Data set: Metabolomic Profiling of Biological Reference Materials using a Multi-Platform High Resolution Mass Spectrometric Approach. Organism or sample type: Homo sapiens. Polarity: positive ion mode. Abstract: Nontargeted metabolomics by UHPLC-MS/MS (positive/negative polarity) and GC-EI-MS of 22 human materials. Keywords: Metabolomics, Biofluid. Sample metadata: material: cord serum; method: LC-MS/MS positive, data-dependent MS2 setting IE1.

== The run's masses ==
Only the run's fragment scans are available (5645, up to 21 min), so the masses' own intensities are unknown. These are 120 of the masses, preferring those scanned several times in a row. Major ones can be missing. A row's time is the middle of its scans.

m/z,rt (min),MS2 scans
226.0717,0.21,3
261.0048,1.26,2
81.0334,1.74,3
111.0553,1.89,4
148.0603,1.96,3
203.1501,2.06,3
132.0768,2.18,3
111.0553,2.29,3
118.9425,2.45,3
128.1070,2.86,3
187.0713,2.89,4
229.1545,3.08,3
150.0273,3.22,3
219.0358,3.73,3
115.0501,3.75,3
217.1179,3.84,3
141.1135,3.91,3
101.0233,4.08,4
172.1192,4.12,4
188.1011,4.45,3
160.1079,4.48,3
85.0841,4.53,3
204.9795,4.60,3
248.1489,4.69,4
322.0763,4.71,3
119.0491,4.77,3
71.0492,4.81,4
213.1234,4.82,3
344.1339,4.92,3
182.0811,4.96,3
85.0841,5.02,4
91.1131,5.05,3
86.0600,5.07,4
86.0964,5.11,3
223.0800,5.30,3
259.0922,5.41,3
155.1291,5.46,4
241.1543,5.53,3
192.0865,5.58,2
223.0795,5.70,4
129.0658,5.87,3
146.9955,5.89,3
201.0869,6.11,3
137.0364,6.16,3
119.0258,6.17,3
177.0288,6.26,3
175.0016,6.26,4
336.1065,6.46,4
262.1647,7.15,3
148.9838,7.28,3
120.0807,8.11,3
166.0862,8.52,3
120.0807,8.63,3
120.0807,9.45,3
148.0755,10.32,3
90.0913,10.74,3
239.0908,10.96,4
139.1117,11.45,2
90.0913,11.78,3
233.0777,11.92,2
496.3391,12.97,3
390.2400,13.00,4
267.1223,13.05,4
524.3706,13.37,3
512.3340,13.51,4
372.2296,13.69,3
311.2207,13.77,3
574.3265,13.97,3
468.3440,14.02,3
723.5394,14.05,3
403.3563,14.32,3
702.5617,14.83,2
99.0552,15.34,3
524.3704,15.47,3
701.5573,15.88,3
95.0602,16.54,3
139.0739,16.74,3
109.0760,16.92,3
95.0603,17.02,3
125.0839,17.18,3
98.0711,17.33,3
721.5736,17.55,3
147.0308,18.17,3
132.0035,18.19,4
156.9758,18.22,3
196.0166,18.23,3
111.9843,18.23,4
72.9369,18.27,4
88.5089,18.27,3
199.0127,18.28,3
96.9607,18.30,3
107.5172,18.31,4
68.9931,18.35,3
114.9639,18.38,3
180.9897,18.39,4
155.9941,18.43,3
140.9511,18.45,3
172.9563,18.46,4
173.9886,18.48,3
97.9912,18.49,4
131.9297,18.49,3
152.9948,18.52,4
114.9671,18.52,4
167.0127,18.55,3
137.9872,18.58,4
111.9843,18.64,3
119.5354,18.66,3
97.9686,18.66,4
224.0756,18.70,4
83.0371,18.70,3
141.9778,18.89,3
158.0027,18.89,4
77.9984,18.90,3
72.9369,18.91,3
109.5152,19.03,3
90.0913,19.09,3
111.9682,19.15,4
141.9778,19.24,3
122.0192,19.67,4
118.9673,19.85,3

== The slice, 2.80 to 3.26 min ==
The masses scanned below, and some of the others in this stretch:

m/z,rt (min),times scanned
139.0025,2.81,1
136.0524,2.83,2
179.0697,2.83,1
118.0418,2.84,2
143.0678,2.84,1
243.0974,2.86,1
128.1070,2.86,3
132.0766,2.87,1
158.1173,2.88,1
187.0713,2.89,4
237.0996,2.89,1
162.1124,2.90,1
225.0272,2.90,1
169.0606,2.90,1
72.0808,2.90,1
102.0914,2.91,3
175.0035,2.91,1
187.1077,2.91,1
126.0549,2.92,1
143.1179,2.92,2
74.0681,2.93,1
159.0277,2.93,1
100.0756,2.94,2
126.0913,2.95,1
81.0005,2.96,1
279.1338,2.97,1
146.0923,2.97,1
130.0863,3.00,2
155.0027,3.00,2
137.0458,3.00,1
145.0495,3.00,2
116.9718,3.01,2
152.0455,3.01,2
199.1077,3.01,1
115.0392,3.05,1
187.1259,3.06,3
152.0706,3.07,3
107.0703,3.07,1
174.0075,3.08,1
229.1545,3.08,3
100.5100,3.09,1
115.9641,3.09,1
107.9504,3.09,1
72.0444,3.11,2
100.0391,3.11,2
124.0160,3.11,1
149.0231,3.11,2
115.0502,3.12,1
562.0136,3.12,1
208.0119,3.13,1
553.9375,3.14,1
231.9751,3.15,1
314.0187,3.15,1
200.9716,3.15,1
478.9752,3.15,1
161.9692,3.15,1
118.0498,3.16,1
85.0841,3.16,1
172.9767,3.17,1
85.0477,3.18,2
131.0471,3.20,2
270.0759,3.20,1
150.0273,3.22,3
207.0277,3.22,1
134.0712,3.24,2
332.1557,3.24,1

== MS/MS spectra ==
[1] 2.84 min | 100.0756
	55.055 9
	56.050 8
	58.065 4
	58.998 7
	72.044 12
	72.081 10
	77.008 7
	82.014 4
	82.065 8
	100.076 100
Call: Composition C5H10NO+; not identified further.
Annotated peaks:
- 55.055: C4H7+ (loss of CH3NO)
- 56.050: C3H6N+ (loss of C2H4O)
- 58.065: C3H8N+ (loss of C2H2O)
- 72.044: C3H6NO+ (loss of C2H4)
- 72.081: C4H10N+ (loss of CO)
- 82.065: C5H8N+ (loss of H2O)
- 100.076: C5H10NO+ precursor

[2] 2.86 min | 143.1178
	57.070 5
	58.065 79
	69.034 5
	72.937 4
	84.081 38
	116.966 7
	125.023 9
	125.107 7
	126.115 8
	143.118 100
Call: Composition C7H15N2O+; not identified further.
Annotated peaks:
- 57.070: C4H9+ (loss of C3H6N2O)
- 58.065: C3H8N+ (loss of C4H7NO)
- 69.034: C4H5O+ (loss of C3H10N2)
- 84.081: C5H10N+ (loss of C2H5NO)
- 125.107: C7H13N2+ (loss of H2O)
- 143.118: C7H15N2O+ precursor

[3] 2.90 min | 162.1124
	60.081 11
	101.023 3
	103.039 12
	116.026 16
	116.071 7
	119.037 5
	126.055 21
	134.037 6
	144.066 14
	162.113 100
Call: Composition C7H16NO3+; not identified further.

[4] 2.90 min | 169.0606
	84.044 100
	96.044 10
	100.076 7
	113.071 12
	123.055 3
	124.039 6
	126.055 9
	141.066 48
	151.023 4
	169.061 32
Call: Likely formula C7H8N2O3 ([M+H]+, ion C7H9N2O3+).
Annotated peaks:
- 84.044: C4H6NO+ (loss of C3H3NO2)
- 96.044: C5H6NO+ (loss of C2H3NO2)
- 113.071: C5H9N2O+ (loss of C2O2)
- 124.039: C6H6NO2+ (loss of CH3NO)
- 126.055: C6H8NO2+ (loss of HNCO)
- 141.066: C6H9N2O2+ (loss of CO)
- 169.061: C7H9N2O3+ precursor
Possible structures for C7H8N2O3 [M+H]+ (probability):
- 3,7,8,8a-tetrahydro-2H-pyrrolo[1,2-a]pyrazine-1,4,6-trione, O=C1NCC(=O)N2C(=O)CCC12 0.13
- 4,7,8,8a-tetrahydropyrrolo[1,2-a]pyrazine-1,3,6-trione, O=C1CN2C(=O)CCC2C(=O)N1 0.08
- none of these 0.79

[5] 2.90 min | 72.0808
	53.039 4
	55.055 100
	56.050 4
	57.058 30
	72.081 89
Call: Composition C4H10N+; not identified further.
Annotated peaks:
- 55.055: C4H7+ (loss of NH3)
- 56.050: C3H6N+ (loss of CH4)
- 72.081: C4H10N+ precursor

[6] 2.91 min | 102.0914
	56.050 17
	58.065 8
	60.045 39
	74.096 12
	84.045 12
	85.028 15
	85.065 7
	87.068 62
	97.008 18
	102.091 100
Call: Composition C5H12NO+; not identified further. May be an in-source fragment.
Annotated peaks:
- 56.050: C3H6N+ (loss of C2H6O)
- 58.065: C3H8N+ (loss of C2H4O)
- 60.045: C2H6NO+ (loss of C3H6)
- 74.096: C4H12N+ (loss of CO)
- 85.065: C5H9O+ (loss of NH3)
- 102.091: C5H12NO+ precursor

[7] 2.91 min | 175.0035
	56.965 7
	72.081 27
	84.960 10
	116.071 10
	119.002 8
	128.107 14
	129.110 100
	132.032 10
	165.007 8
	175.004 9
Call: No confident match or formula.

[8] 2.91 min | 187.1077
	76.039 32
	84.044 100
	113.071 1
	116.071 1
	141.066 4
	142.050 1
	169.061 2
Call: Likely formula C8H14N2O3 ([M+H]+, ion C8H15N2O3+).
Annotated peaks:
- 76.039: C2H6NO2+ (loss of C6H9NO)
- 84.044: C4H6NO+ (loss of C4H9NO2)

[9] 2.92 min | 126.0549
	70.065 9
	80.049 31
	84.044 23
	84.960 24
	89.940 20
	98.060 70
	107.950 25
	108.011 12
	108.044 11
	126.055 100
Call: Composition C6H8NO2+; not identified further. May be an in-source fragment.
Annotated peaks:
- 70.065: C4H8N+ (loss of C2O2)
- 80.049: C5H6N+ (loss of CH2O2)
- 84.044: C4H6NO+ (loss of C2H2O)
- 98.060: C5H8NO+ (loss of CO)
- 108.044: C6H6NO+ (loss of H2O)
- 126.055: C6H8NO2+ precursor

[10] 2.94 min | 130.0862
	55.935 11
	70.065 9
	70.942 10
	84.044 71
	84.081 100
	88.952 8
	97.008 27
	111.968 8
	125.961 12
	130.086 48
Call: Composition C6H12NO2+; not identified further. Likely class: Carboxylic acids and derivatives.
Annotated peaks:
- 70.065: C4H8N+ (loss of C2H4O2)
- 84.044: C4H6NO+ (loss of C2H6O)
- 84.081: C5H10N+ (loss of CH2O2)
- 130.086: C6H12NO2+ precursor

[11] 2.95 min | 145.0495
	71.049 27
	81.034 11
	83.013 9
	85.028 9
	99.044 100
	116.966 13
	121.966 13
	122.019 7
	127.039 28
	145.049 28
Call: Composition C6H9O4+; not identified further.
Annotated peaks:
- 71.049: C4H7O+ (loss of C2H2O3)
- 81.034: C5H5O+ (loss of CH2O2 + H2O)
- 83.013: C4H3O2+ (loss of C2H6O2)
- 85.028: C4H5O2+ (loss of C2H4O2)
- 99.044: C5H7O2+ (loss of CH2O2)
- 127.039: C6H7O3+ (loss of H2O)
- 145.049: C6H9O4+ precursor

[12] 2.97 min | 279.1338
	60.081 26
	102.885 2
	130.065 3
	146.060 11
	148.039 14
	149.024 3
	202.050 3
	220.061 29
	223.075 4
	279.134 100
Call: Composition C14H19N2O4+; not identified further.
Annotated peaks:
- 60.081: C3H10N+
- 130.065: C9H8N+ (loss of C5H11NO4)
- 146.060: C9H8NO+ (loss of C5H11NO3)
- 148.039: C8H6NO2+ (loss of C6H13NO2)
- 149.024: C8H5O3+ (loss of C6H14N2O)
- 202.050: C11H8NO3+
- 220.061: C11H10NO4+ (loss of C3H9N)
- 279.134: C14H19N2O4+ precursor

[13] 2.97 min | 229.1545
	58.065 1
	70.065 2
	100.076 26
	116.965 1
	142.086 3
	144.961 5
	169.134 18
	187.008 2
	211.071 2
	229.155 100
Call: Composition C11H21N2O3+; not identified further.
Annotated peaks:
- 70.065: C4H8N+ (loss of C7H13NO3)
- 100.076: C5H10NO+ (loss of C6H11NO2)
- 142.086: C7H12NO2+ (loss of C4H9NO)
- 169.134: C9H17N2O+ (loss of C2H4O2)
- 229.155: C11H21N2O3+ precursor
Possible structures (probability):
- Tmap, CC(C(=O)N1CCCC1C(=O)[O-])[N+](C)(C)C as [M]+ 0.09
- C[N+](C)(C)CC(=O)N1CCCC1CC(=O)O as [M]+ (in silico) 0.06
- none of these 0.85

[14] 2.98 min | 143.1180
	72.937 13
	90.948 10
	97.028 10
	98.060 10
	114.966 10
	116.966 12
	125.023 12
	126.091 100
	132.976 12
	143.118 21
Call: Composition C7H15N2O+; not identified further.
Annotated peaks:
- 98.060: C5H8NO+ (loss of C2H7N)
- 126.091: C7H12NO+ (loss of NH3)
- 143.118: C7H15N2O+ precursor
Possible structures for C7H14N2O [M+H]+ (probability):
- N-(3-aminopropyl)-2-methylprop-2-enamide, C=C(C)C(=O)NCCCN 0.08
- N-(3-aminopropyl)cyclopropanecarboxamide, NCCCNC(=O)C1CC1 0.06
- none of these 0.86

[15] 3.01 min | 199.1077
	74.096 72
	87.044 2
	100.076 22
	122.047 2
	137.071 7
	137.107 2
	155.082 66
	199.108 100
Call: Composition C9H15N2O3+; not identified further.
Annotated peaks:
- 74.096: C4H12N+ (loss of C5H3NO3)
- 100.076: C5H10NO+ (loss of C4H5NO2)
- 137.071: C7H9N2O+ (loss of C2H6O2)
- 155.082: C7H11N2O2+ (loss of C2H4O)
- 199.108: C9H15N2O3+ precursor

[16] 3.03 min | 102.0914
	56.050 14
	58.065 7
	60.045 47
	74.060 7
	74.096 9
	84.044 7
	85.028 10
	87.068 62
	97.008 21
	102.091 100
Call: Composition C5H12NO+; not identified further.
Annotated peaks:
- 56.050: C3H6N+ (loss of C2H6O)
- 58.065: C3H8N+ (loss of C2H4O)
- 60.045: C2H6NO+ (loss of C3H6)
- 74.060: C3H8NO+ (loss of C2H4)
- 74.096: C4H12N+ (loss of CO)
- 102.091: C5H12NO+ precursor

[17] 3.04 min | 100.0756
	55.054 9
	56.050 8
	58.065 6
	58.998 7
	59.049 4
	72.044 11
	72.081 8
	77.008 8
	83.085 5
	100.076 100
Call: Composition C5H10NO+; not identified further.
Annotated peaks:
- 55.054: C4H7+ (loss of CH3NO)
- 56.050: C3H6N+ (loss of C2H4O)
- 58.065: C3H8N+ (loss of C2H2O)
- 59.049: C3H7O+ (loss of C2H3N)
- 72.044: C3H6NO+ (loss of C2H4)
- 72.081: C4H10N+ (loss of CO)
- 100.076: C5H10NO+ precursor

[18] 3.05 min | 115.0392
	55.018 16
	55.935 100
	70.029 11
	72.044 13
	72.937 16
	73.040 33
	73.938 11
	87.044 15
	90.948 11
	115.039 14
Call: Likely formula C5H6O3 ([M+H]+, ion C5H7O3+). Much of the strong signal is not assigned to this ion.

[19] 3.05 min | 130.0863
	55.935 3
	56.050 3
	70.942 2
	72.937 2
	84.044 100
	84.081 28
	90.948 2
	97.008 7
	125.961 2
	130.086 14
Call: Composition C6H12NO2+; not identified further.
Annotated peaks:
- 84.044: C4H6NO+ (loss of C2H6O)
- 84.081: C5H10N+ (loss of CH2O2)
- 130.086: C6H12NO2+ precursor

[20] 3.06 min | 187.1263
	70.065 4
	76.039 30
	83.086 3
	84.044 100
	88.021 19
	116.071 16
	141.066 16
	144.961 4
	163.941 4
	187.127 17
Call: Tentative composition C9H19N2S+. The call may need more than this one scan. Much of the strong signal is not assigned to this ion.

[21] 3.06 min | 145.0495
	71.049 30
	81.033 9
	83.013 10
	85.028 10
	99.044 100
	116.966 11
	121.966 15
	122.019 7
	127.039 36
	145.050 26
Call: Composition C6H9O4+; not identified further.
Annotated peaks:
- 71.049: C4H7O+ (loss of C2H2O3)
- 81.033: C5H5O+ (loss of CH2O2 + H2O)
- 83.013: C4H3O2+ (loss of C2H6O2)
- 85.028: C4H5O2+ (loss of C2H4O2)
- 99.044: C5H7O2+ (loss of CH2O2)
- 127.039: C6H7O3+ (loss of H2O)
- 145.050: C6H9O4+ precursor

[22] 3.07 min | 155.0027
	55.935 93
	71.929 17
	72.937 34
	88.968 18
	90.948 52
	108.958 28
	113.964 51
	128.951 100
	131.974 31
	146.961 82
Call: Likely inorganic or metal-containing ion.

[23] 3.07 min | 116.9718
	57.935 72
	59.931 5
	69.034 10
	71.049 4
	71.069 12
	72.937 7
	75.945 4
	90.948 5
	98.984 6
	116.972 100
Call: Likely inorganic or metal-containing ion.

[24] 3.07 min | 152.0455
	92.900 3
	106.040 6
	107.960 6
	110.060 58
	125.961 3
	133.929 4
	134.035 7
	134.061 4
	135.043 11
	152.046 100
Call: Likely formula C6H5N3O2 ([M+H]+, ion C6H6N3O2+).

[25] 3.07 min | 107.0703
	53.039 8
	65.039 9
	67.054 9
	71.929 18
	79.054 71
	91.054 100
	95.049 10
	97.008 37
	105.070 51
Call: Tentative composition C4H11O3+. Much of the strong signal is not assigned to this ion.

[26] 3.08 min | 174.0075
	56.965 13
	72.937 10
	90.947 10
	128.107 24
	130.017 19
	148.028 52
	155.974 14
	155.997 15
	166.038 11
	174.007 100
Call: Reads as calcium adduct ion (CaC4H8NO4+).

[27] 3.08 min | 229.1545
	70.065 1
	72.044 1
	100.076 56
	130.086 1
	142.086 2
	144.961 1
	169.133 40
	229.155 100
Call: Composition C11H21N2O3+; not identified further.
Annotated peaks:
- 100.076: C5H10NO+ (loss of C6H11NO2)
- 169.133: C9H17N2O+ (loss of C2H4O2)
- 229.155: C11H21N2O3+ precursor
Possible structures (probability):
- Tmap, CC(C(=O)N1CCCC1C(=O)[O-])[N+](C)(C)C as [M]+ 0.09
- C[N+](C)(C)CC(=O)N1CCCC1CC(=O)O as [M]+ (in silico) 0.06
- none of these 0.85

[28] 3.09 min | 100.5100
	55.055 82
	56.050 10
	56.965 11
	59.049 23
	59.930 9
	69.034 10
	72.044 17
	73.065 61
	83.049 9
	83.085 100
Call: No annotation.

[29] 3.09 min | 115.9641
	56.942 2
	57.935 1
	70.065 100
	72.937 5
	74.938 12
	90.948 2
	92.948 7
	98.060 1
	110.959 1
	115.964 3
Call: Likely inorganic or metal-containing ion. This scan alone may not settle the call.

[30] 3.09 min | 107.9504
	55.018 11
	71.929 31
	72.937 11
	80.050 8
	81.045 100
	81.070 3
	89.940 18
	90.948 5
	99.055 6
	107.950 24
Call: Likely inorganic or metal-containing ion.

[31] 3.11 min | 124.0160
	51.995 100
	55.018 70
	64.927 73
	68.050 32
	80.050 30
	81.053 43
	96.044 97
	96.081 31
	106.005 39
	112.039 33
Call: Tentative composition C4H7KNO+. This ion alone may not settle the call.

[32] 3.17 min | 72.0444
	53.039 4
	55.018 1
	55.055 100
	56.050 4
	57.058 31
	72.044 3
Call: Tentative composition C3H6NO+. Much of the strong signal is not assigned to this ion.

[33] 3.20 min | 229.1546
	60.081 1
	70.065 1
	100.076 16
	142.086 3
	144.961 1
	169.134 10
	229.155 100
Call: Composition C11H21N2O3+; not identified further.
Annotated peaks:
- 70.065: C4H8N+ (loss of C7H13NO3)
- 100.076: C5H10NO+ (loss of C6H11NO2)
- 142.086: C7H12NO2+ (loss of C4H9NO)
- 169.134: C9H17N2O+ (loss of C2H4O2)
- 229.155: C11H21N2O3+ precursor
Possible structures (probability):
- Tmap, CC(C(=O)N1CCCC1C(=O)[O-])[N+](C)(C)C as [M]+ 0.09
- C[N+](C)(C)CC(=O)N1CCCC1CC(=O)O as [M]+ (in silico) 0.06
- none of these 0.85

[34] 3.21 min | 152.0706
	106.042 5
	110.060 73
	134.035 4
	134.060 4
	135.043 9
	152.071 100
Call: Composition C8H10NO2+; not identified further.
Annotated peaks:
- 110.060: C6H8NO+ (loss of C2H2O)
- 134.060: C8H8NO+ (loss of H2O)
- 135.043: C8H7O2+ (loss of NH3)
- 152.071: C8H10NO2+ precursor

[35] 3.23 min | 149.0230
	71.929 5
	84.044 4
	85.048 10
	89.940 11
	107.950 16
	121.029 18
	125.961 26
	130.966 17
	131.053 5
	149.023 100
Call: Likely inorganic or metal-containing ion.

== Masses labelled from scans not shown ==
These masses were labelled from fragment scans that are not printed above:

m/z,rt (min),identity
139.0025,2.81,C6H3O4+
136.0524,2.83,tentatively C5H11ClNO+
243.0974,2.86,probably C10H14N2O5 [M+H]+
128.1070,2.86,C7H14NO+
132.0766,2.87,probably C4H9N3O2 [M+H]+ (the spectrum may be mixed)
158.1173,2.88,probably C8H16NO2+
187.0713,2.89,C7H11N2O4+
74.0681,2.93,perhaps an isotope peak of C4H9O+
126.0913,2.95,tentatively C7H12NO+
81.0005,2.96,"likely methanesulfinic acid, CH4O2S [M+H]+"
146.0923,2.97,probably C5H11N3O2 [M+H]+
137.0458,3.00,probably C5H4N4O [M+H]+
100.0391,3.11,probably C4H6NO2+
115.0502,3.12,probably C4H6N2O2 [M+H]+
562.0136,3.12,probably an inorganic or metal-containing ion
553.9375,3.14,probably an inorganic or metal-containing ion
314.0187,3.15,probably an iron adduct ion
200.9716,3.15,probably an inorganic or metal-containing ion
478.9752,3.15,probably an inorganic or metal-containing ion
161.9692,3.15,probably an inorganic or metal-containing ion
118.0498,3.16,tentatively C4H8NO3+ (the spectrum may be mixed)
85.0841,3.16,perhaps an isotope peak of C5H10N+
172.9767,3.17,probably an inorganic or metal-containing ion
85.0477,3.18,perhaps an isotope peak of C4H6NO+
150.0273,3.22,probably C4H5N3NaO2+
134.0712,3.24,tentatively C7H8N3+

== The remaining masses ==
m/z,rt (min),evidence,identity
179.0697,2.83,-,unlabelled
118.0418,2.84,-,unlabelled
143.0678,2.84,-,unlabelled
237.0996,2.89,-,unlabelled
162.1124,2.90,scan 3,probably C7H16NO3+
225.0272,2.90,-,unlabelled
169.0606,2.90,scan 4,probably C7H8N2O3 [M+H]+
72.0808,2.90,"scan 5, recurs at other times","C4H10N+ (perhaps background, or a peak's tail)"
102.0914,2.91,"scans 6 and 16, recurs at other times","C5H12NO+ (perhaps background, or a peak's tail)"
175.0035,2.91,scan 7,unlabelled
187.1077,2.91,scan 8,probably C8H14N2O3 [M+H]+
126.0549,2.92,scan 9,C6H8NO2+
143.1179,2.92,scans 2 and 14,C7H15N2O+
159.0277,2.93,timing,probably [M+Na]+ of the molecule that gives 137.0458 (C5H4N4O)
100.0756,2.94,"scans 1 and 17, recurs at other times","C5H10NO+ (perhaps background, or a peak's tail)"
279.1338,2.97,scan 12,C14H19N2O4+
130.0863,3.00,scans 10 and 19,C6H12NO2+
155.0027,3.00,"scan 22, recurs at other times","probably an inorganic or metal-containing ion (perhaps background, or a peak's tail)"
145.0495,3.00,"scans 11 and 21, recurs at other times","C6H9O4+ (perhaps background, or a peak's tail)"
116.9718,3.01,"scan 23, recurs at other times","probably an inorganic or metal-containing ion (perhaps background, or a peak's tail)"
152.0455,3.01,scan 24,probably C6H5N3O2 [M+H]+
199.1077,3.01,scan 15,C9H15N2O3+
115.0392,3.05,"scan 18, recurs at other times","probably C5H6O3 [M+H]+ (the spectrum may be mixed) (perhaps background, or a peak's tail)"
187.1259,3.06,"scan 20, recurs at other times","tentatively C9H19N2S+ (the spectrum may be mixed) (perhaps background, or a peak's tail)"
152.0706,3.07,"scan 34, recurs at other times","C8H10NO2+ (perhaps background, or a peak's tail)"
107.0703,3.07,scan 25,tentatively C4H11O3+ (the spectrum may be mixed)
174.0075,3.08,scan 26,probably a calcium adduct ion
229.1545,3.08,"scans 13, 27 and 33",C11H21N2O3+
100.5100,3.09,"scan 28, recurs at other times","unlabelled (perhaps background, or a peak's tail)"
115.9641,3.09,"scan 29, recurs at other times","probably an inorganic or metal-containing ion (perhaps background, or a peak's tail)"
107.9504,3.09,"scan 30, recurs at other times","probably an inorganic or metal-containing ion (perhaps background, or a peak's tail)"
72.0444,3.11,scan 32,tentatively C3H6NO+ (the spectrum may be mixed)
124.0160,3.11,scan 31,tentatively C4H7KNO+
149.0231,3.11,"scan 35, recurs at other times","probably an inorganic or metal-containing ion (perhaps background, or a peak's tail)"
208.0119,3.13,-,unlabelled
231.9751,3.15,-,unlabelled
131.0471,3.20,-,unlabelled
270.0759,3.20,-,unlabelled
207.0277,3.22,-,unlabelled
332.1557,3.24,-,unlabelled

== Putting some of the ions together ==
- At 3.00 min, 2 masses probably come from one molecule, C5H4N4O: 137.0458 [M+H]+ and 159.0277 [M+Na]+.